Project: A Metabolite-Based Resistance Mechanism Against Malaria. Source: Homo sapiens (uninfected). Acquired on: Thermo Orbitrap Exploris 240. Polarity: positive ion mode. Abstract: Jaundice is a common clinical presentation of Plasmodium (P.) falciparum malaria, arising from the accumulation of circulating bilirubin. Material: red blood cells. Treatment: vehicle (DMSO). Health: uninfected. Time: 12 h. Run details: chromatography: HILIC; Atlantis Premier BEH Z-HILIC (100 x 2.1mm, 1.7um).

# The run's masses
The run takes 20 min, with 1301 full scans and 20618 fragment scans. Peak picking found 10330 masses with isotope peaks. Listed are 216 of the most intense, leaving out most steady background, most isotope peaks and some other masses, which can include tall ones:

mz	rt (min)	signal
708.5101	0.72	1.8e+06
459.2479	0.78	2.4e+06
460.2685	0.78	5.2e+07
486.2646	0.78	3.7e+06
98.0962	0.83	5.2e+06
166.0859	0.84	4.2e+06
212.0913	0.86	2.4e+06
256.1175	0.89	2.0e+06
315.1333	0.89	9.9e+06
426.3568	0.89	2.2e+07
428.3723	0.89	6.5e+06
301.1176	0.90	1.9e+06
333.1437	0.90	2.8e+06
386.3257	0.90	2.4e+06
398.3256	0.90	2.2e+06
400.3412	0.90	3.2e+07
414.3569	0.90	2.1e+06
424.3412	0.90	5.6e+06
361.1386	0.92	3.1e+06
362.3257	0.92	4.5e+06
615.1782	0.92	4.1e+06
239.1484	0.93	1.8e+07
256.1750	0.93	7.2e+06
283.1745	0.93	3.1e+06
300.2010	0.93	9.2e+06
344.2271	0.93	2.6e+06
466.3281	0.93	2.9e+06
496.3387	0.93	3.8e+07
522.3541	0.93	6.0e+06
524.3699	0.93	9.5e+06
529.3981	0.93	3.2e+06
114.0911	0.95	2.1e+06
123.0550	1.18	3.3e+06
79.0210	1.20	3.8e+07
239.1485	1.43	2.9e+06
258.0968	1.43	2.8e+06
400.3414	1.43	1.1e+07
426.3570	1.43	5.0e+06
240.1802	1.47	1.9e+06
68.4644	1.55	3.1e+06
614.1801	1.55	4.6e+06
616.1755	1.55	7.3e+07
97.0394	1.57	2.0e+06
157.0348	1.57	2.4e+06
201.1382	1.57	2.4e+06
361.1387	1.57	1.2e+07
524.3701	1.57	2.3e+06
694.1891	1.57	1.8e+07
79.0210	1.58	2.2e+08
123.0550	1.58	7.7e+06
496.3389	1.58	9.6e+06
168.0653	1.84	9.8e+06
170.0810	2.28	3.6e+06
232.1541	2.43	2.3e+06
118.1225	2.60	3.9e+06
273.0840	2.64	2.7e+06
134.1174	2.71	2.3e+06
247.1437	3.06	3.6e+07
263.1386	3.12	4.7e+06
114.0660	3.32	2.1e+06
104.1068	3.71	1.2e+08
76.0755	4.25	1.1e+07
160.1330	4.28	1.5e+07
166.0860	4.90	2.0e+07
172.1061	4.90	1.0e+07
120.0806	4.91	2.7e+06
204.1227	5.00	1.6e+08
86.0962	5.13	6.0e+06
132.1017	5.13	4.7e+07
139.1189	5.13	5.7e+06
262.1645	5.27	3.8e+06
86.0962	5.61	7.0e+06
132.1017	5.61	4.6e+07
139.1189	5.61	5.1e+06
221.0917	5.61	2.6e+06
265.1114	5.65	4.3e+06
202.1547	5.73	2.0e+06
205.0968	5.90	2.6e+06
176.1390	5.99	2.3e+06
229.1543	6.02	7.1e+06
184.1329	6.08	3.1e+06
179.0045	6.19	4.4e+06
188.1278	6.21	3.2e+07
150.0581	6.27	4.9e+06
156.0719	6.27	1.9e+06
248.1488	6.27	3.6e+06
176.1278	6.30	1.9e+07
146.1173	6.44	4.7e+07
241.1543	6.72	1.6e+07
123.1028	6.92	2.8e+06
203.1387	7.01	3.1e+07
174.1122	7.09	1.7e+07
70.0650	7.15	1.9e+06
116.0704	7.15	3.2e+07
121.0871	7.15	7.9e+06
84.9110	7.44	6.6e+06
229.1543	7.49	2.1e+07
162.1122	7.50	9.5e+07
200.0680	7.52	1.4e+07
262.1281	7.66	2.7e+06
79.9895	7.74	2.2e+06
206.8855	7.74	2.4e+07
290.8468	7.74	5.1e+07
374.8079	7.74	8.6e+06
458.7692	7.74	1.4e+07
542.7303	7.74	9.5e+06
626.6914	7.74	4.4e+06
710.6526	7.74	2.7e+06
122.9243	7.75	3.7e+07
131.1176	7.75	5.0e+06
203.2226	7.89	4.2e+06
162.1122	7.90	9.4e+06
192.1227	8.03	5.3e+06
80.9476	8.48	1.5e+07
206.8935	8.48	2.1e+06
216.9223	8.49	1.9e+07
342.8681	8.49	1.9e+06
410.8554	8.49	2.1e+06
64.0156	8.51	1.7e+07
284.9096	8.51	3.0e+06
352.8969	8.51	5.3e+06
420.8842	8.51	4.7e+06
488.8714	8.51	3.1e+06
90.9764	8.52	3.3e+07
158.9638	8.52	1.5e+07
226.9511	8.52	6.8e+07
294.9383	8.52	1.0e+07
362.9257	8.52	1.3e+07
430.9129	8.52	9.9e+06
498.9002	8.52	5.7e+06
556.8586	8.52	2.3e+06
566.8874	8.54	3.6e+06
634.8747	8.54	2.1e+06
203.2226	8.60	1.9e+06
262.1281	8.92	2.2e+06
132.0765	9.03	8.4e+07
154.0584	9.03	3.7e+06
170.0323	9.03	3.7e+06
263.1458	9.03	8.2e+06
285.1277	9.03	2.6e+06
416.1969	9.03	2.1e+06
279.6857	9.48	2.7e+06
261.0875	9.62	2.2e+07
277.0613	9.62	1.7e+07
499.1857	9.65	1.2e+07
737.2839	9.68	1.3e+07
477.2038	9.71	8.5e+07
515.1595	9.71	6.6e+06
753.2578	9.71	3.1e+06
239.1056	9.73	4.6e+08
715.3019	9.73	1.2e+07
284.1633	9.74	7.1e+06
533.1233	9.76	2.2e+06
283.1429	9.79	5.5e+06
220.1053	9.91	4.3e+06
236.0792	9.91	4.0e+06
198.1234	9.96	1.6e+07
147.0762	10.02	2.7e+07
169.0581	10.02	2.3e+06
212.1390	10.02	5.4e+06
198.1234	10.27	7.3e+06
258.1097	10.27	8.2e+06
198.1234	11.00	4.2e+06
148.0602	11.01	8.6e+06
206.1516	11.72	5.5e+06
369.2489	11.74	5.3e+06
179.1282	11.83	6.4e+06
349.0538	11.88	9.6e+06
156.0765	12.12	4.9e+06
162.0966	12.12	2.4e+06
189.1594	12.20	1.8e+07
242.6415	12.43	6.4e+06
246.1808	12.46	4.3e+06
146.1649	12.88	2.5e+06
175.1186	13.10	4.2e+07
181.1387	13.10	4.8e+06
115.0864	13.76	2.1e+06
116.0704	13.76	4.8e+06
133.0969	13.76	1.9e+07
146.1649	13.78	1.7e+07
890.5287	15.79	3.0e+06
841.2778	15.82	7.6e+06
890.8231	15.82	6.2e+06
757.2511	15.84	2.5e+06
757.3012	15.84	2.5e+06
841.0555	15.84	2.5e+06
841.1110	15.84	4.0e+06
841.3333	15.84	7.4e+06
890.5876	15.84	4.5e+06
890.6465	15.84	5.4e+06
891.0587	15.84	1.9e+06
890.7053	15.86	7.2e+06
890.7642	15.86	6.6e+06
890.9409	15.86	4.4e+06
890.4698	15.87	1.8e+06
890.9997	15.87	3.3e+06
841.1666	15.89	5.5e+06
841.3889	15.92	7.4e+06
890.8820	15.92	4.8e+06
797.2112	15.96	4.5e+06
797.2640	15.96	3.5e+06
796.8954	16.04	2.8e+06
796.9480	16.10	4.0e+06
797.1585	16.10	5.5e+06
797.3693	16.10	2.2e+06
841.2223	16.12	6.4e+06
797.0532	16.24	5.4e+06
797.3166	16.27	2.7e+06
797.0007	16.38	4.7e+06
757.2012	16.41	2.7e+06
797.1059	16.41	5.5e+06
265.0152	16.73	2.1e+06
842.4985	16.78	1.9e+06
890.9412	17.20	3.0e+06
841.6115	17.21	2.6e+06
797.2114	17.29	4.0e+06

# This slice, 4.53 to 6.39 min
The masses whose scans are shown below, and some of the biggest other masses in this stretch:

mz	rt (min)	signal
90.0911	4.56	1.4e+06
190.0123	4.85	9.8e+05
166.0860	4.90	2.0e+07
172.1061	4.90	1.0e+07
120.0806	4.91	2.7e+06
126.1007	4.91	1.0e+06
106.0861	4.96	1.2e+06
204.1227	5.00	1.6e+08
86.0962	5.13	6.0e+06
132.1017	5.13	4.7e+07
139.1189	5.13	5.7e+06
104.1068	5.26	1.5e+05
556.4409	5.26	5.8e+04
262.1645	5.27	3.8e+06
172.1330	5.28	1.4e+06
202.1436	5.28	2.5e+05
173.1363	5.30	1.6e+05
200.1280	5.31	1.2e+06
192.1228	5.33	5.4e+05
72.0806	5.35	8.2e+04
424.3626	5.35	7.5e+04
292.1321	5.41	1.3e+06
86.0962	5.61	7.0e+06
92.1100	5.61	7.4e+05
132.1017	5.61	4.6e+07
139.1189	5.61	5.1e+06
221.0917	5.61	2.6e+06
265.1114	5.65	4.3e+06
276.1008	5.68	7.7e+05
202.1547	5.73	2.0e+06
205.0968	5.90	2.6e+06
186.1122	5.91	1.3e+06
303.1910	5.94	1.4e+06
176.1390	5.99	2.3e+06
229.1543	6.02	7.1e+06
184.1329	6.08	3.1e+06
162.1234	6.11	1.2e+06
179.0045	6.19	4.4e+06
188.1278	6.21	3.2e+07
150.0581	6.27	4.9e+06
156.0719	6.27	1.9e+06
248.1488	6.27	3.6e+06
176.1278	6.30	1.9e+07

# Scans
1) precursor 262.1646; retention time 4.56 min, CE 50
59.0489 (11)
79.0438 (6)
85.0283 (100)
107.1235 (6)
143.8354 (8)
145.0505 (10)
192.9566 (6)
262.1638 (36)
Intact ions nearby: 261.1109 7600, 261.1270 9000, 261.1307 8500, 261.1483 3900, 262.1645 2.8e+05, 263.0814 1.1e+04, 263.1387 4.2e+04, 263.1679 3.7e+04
Ion formula C12H24NO5+; adduct and structure open. Estimated probability 0.98. Class: Fatty Acyls. This scan alone may not settle the call.
Annotated peaks: 59.0489 C3H7O+; 85.0283 C4H5O2+; 262.1638 C12H24NO5+ (precursor)

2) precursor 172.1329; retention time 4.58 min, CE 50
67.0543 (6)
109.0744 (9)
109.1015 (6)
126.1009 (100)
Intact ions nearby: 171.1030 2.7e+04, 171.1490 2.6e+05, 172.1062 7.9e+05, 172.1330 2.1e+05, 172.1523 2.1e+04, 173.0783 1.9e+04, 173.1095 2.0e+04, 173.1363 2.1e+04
Ion formula C9H18NO2+; adduct and structure open. This scan alone may not settle the call. Much of the strong signal is not assigned to this ion. The spectrum may be mixed.

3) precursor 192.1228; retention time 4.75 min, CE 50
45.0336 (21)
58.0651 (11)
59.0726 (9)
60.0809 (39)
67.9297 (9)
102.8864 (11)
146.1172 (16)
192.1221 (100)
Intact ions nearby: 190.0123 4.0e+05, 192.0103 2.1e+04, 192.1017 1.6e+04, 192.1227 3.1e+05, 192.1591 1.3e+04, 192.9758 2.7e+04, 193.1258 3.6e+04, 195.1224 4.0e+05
Ion formula C8H18NO4+; adduct and structure open. Estimated probability 1.00.
Annotated peaks: 45.0336 C2H5O+; 58.0651 C3H8N+; 60.0809 C3H10N+; 146.1172 C7H16NO2+ (CH2O2 lost); 192.1221 C8H18NO4+ (precursor)

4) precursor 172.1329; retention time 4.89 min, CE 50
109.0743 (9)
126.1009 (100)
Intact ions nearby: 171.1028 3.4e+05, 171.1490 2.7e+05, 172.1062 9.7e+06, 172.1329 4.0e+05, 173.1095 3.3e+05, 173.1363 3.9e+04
Ion formula C9H18NO2+; adduct and structure open. This scan alone may not settle the call. Much of the strong signal is not assigned to this ion. The spectrum may be mixed.

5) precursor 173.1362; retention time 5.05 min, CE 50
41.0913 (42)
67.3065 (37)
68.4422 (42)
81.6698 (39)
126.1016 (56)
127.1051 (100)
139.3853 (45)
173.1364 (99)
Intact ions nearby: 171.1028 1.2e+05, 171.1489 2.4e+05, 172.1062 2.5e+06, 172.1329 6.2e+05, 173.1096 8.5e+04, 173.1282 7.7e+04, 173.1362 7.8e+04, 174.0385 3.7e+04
Ion formula C9H18NO2+; adduct and structure open. The selected precursor is its M+1 isotope peak. The spectrum may be mixed.

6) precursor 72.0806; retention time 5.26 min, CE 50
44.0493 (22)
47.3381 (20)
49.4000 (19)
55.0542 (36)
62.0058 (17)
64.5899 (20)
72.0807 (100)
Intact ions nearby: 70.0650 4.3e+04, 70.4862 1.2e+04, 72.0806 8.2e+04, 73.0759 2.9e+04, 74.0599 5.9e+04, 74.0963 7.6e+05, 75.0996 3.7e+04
Likely formula C4H9N ([M+H]+, ion C4H10N+).

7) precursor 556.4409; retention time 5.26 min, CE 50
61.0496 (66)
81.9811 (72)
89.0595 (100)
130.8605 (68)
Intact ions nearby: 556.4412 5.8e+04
Ion formula probably C28H62NO9+. Much of the strong signal is not assigned to this ion.

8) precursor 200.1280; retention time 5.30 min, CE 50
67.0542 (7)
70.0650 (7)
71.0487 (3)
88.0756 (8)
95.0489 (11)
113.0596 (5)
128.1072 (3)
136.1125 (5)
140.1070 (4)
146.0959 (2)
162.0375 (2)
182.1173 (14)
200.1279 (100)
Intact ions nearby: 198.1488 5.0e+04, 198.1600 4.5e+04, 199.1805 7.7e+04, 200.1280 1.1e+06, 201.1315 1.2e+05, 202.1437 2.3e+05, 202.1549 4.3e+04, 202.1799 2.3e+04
Ion formula C10H18NO3+; adduct and structure open. Estimated probability 1.00.
Annotated peaks: 67.0542 C5H7+; 70.0650 C4H8N+; 71.0487 C4H7O+; 88.0756 C4H10NO+; 95.0489 C6H7O+; 113.0596 C6H9O2+ (C4H9NO lost); 128.1072 C7H14NO+ (C3H4O2 lost); 136.1125 C9H14N+ (CH2O2 + H2O lost); 140.1070 C8H14NO+ (C2H4O2 lost); 146.0959 C10H12N+ (3 H2O lost); 182.1173 C10H16NO2+ (H2O lost); 200.1279 C10H18NO3+ (precursor)

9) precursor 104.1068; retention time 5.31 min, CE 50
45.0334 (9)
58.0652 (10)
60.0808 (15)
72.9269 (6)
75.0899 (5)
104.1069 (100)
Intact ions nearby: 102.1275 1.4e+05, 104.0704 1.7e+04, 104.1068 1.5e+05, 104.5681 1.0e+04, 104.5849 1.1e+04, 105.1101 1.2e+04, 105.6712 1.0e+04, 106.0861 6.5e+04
Ion formula C5H14NO+; adduct and structure open. Estimated probability 1.00. Class: Organonitrogen compounds.
Annotated peaks: 45.0334 C2H5O+ (C3H9N lost); 58.0652 C3H8N+ (C2H6O lost); 60.0808 C3H10N+ (C2H4O lost); 104.1069 C5H14NO+ (precursor)

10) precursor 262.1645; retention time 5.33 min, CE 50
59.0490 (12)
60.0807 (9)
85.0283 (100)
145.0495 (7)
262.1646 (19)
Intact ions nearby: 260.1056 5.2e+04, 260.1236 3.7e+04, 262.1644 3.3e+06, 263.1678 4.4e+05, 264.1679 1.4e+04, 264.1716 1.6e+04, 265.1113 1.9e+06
CAR 5:0;O, C12H23NO5, [M+H]+; acylcarnitine by its class-specific fragments.
Annotated peaks: 59.0490 C3H7O+; 60.0807 C3H10N+; 85.0283 C4H5O2+; 145.0495 C6H9O4+; 262.1646 C12H24NO5+ (precursor)

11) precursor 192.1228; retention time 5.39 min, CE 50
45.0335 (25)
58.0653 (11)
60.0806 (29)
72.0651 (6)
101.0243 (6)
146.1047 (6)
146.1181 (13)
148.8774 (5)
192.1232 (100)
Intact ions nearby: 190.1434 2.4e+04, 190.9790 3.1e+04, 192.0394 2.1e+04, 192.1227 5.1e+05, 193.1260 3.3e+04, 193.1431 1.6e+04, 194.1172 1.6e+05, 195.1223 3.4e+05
Ion formula C8H18NO4+; adduct and structure open. Estimated probability 1.00.
Annotated peaks: 45.0335 C2H5O+; 58.0653 C3H8N+; 60.0806 C3H10N+; 146.1181 C7H16NO2+ (CH2O2 lost); 192.1232 C8H18NO4+ (precursor)

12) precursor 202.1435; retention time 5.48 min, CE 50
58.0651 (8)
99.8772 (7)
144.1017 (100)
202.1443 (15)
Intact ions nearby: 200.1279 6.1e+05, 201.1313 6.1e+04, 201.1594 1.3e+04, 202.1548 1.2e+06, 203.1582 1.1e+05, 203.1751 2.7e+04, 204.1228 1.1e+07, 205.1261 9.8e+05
Likely formula C10H19NO3 ([M+H]+, ion C10H20NO3+). Estimated probability 0.72. The spectrum may be mixed.
Annotated peaks: 58.0651 C3H8N+; 144.1017 C7H14NO2+ (C3H6O lost); 202.1443 C10H20NO3+ (precursor)

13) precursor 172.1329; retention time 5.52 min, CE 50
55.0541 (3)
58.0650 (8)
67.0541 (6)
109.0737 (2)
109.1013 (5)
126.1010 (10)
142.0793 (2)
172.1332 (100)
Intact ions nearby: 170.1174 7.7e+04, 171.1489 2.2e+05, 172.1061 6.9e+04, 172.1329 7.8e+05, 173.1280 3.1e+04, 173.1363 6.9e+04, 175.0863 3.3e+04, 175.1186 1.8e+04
Ion formula C9H18NO2+; adduct and structure open. Estimated probability 1.00.
Annotated peaks: 55.0541 C4H7+; 58.0650 C3H8N+; 67.0541 C5H7+; 109.1013 C8H13+ (CH5NO2 lost); 172.1332 C9H18NO2+ (precursor)

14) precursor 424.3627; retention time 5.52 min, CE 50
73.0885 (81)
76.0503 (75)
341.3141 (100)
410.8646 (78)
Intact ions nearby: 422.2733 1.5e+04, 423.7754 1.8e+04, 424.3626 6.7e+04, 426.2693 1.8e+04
Ion formula probably C22H50NO6+. This scan alone may not settle the call.

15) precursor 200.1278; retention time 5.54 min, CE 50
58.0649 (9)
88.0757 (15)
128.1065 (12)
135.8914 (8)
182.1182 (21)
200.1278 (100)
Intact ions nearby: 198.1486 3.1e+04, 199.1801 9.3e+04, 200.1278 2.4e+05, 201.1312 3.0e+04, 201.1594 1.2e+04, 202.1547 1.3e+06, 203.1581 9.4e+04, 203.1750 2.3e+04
Likely formula C10H17NO3 ([M+H]+, ion C10H18NO3+). Estimated probability 0.72.
Annotated peaks: 58.0649 C3H8N+; 88.0757 C4H10NO+; 128.1065 C7H14NO+ (C3H4O2 lost); 182.1182 C10H16NO2+ (H2O lost); 200.1278 C10H18NO3+ (precursor)
Ranked candidates for C10H17NO3 [M+H]+: 2-[1-(2-methoxyethyl)piperidin-4-ylidene]acetic acid, COCCN1CCC(=CC(=O)O)CC1, p=0.10; 3-(diethylamino)-2,5-dihydroxy-5-methylcyclopent-2-en-1-one, CCN(CC)C1=C(O)C(=O)C(C)(O)C1, p=0.03; not listed, p=0.87

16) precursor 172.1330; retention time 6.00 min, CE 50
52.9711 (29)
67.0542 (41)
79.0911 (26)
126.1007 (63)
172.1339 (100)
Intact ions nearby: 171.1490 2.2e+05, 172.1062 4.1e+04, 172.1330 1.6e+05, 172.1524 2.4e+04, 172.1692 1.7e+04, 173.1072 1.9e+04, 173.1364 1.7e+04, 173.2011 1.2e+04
Ion formula probably C9H18NO2+.

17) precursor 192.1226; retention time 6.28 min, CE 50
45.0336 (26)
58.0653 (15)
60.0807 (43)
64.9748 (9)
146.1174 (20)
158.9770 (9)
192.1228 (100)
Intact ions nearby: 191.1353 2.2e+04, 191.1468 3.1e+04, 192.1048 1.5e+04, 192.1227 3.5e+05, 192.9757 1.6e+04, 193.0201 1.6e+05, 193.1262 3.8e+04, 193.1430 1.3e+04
Ion formula C8H18NO4+; adduct and structure open. Estimated probability 1.00.
Annotated peaks: 45.0336 C2H5O+; 58.0653 C3H8N+; 60.0807 C3H10N+; 146.1174 C7H16NO2+ (CH2O2 lost); 192.1228 C8H18NO4+ (precursor)

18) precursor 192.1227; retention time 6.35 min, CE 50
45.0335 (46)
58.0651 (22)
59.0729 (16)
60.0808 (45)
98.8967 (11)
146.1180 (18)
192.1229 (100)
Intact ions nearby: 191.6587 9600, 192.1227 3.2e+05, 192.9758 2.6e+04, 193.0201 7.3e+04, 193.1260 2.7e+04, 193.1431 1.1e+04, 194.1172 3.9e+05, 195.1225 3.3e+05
Ion formula C8H18NO4+; adduct and structure open. Estimated probability 1.00.
Annotated peaks: 45.0335 C2H5O+; 58.0651 C3H8N+; 60.0808 C3H10N+; 146.1180 C7H16NO2+ (CH2O2 lost); 192.1229 C8H18NO4+ (precursor)

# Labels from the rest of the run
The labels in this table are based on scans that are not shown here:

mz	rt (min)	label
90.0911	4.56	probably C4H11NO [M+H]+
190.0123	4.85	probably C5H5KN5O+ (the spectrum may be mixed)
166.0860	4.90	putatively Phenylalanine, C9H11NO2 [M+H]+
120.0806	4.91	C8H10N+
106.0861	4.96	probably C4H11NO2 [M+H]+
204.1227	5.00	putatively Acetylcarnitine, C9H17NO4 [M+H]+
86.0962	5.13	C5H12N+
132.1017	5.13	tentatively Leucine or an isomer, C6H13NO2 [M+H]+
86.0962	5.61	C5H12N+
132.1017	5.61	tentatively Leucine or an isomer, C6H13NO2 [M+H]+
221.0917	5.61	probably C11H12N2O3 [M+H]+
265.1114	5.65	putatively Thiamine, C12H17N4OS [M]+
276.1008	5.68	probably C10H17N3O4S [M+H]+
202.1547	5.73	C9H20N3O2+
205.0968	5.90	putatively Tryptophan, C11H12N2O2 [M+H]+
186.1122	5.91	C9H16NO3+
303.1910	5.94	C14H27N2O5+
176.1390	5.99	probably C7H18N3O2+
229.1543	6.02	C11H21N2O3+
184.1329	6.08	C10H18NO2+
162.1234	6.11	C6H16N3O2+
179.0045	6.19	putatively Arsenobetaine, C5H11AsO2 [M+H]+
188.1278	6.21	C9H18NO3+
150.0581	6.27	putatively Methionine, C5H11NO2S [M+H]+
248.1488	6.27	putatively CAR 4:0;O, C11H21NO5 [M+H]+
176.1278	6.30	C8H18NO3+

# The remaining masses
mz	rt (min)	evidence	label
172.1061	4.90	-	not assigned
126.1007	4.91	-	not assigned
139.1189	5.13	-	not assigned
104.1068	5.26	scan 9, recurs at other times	C5H14NO+ (perhaps background, or a peak's tail)
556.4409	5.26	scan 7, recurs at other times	tentatively C28H62NO9+ (the spectrum may be mixed) (perhaps background, or a peak's tail)
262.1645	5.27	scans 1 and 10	CAR 5:0;O, C12H23NO5 [M+H]+
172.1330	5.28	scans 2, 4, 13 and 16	probably C9H18NO2+ (the spectrum may be mixed)
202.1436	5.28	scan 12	probably C10H19NO3 [M+H]+ (the spectrum may be mixed)
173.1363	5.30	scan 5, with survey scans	probably an isotope peak of 172.1330
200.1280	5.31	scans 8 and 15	probably C10H17NO3 [M+H]+
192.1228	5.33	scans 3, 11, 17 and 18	C8H18NO4+
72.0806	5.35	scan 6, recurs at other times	probably C4H9N [M+H]+ (perhaps background, or a peak's tail)
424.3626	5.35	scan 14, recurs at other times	tentatively C22H50NO6+ (perhaps background, or a peak's tail)
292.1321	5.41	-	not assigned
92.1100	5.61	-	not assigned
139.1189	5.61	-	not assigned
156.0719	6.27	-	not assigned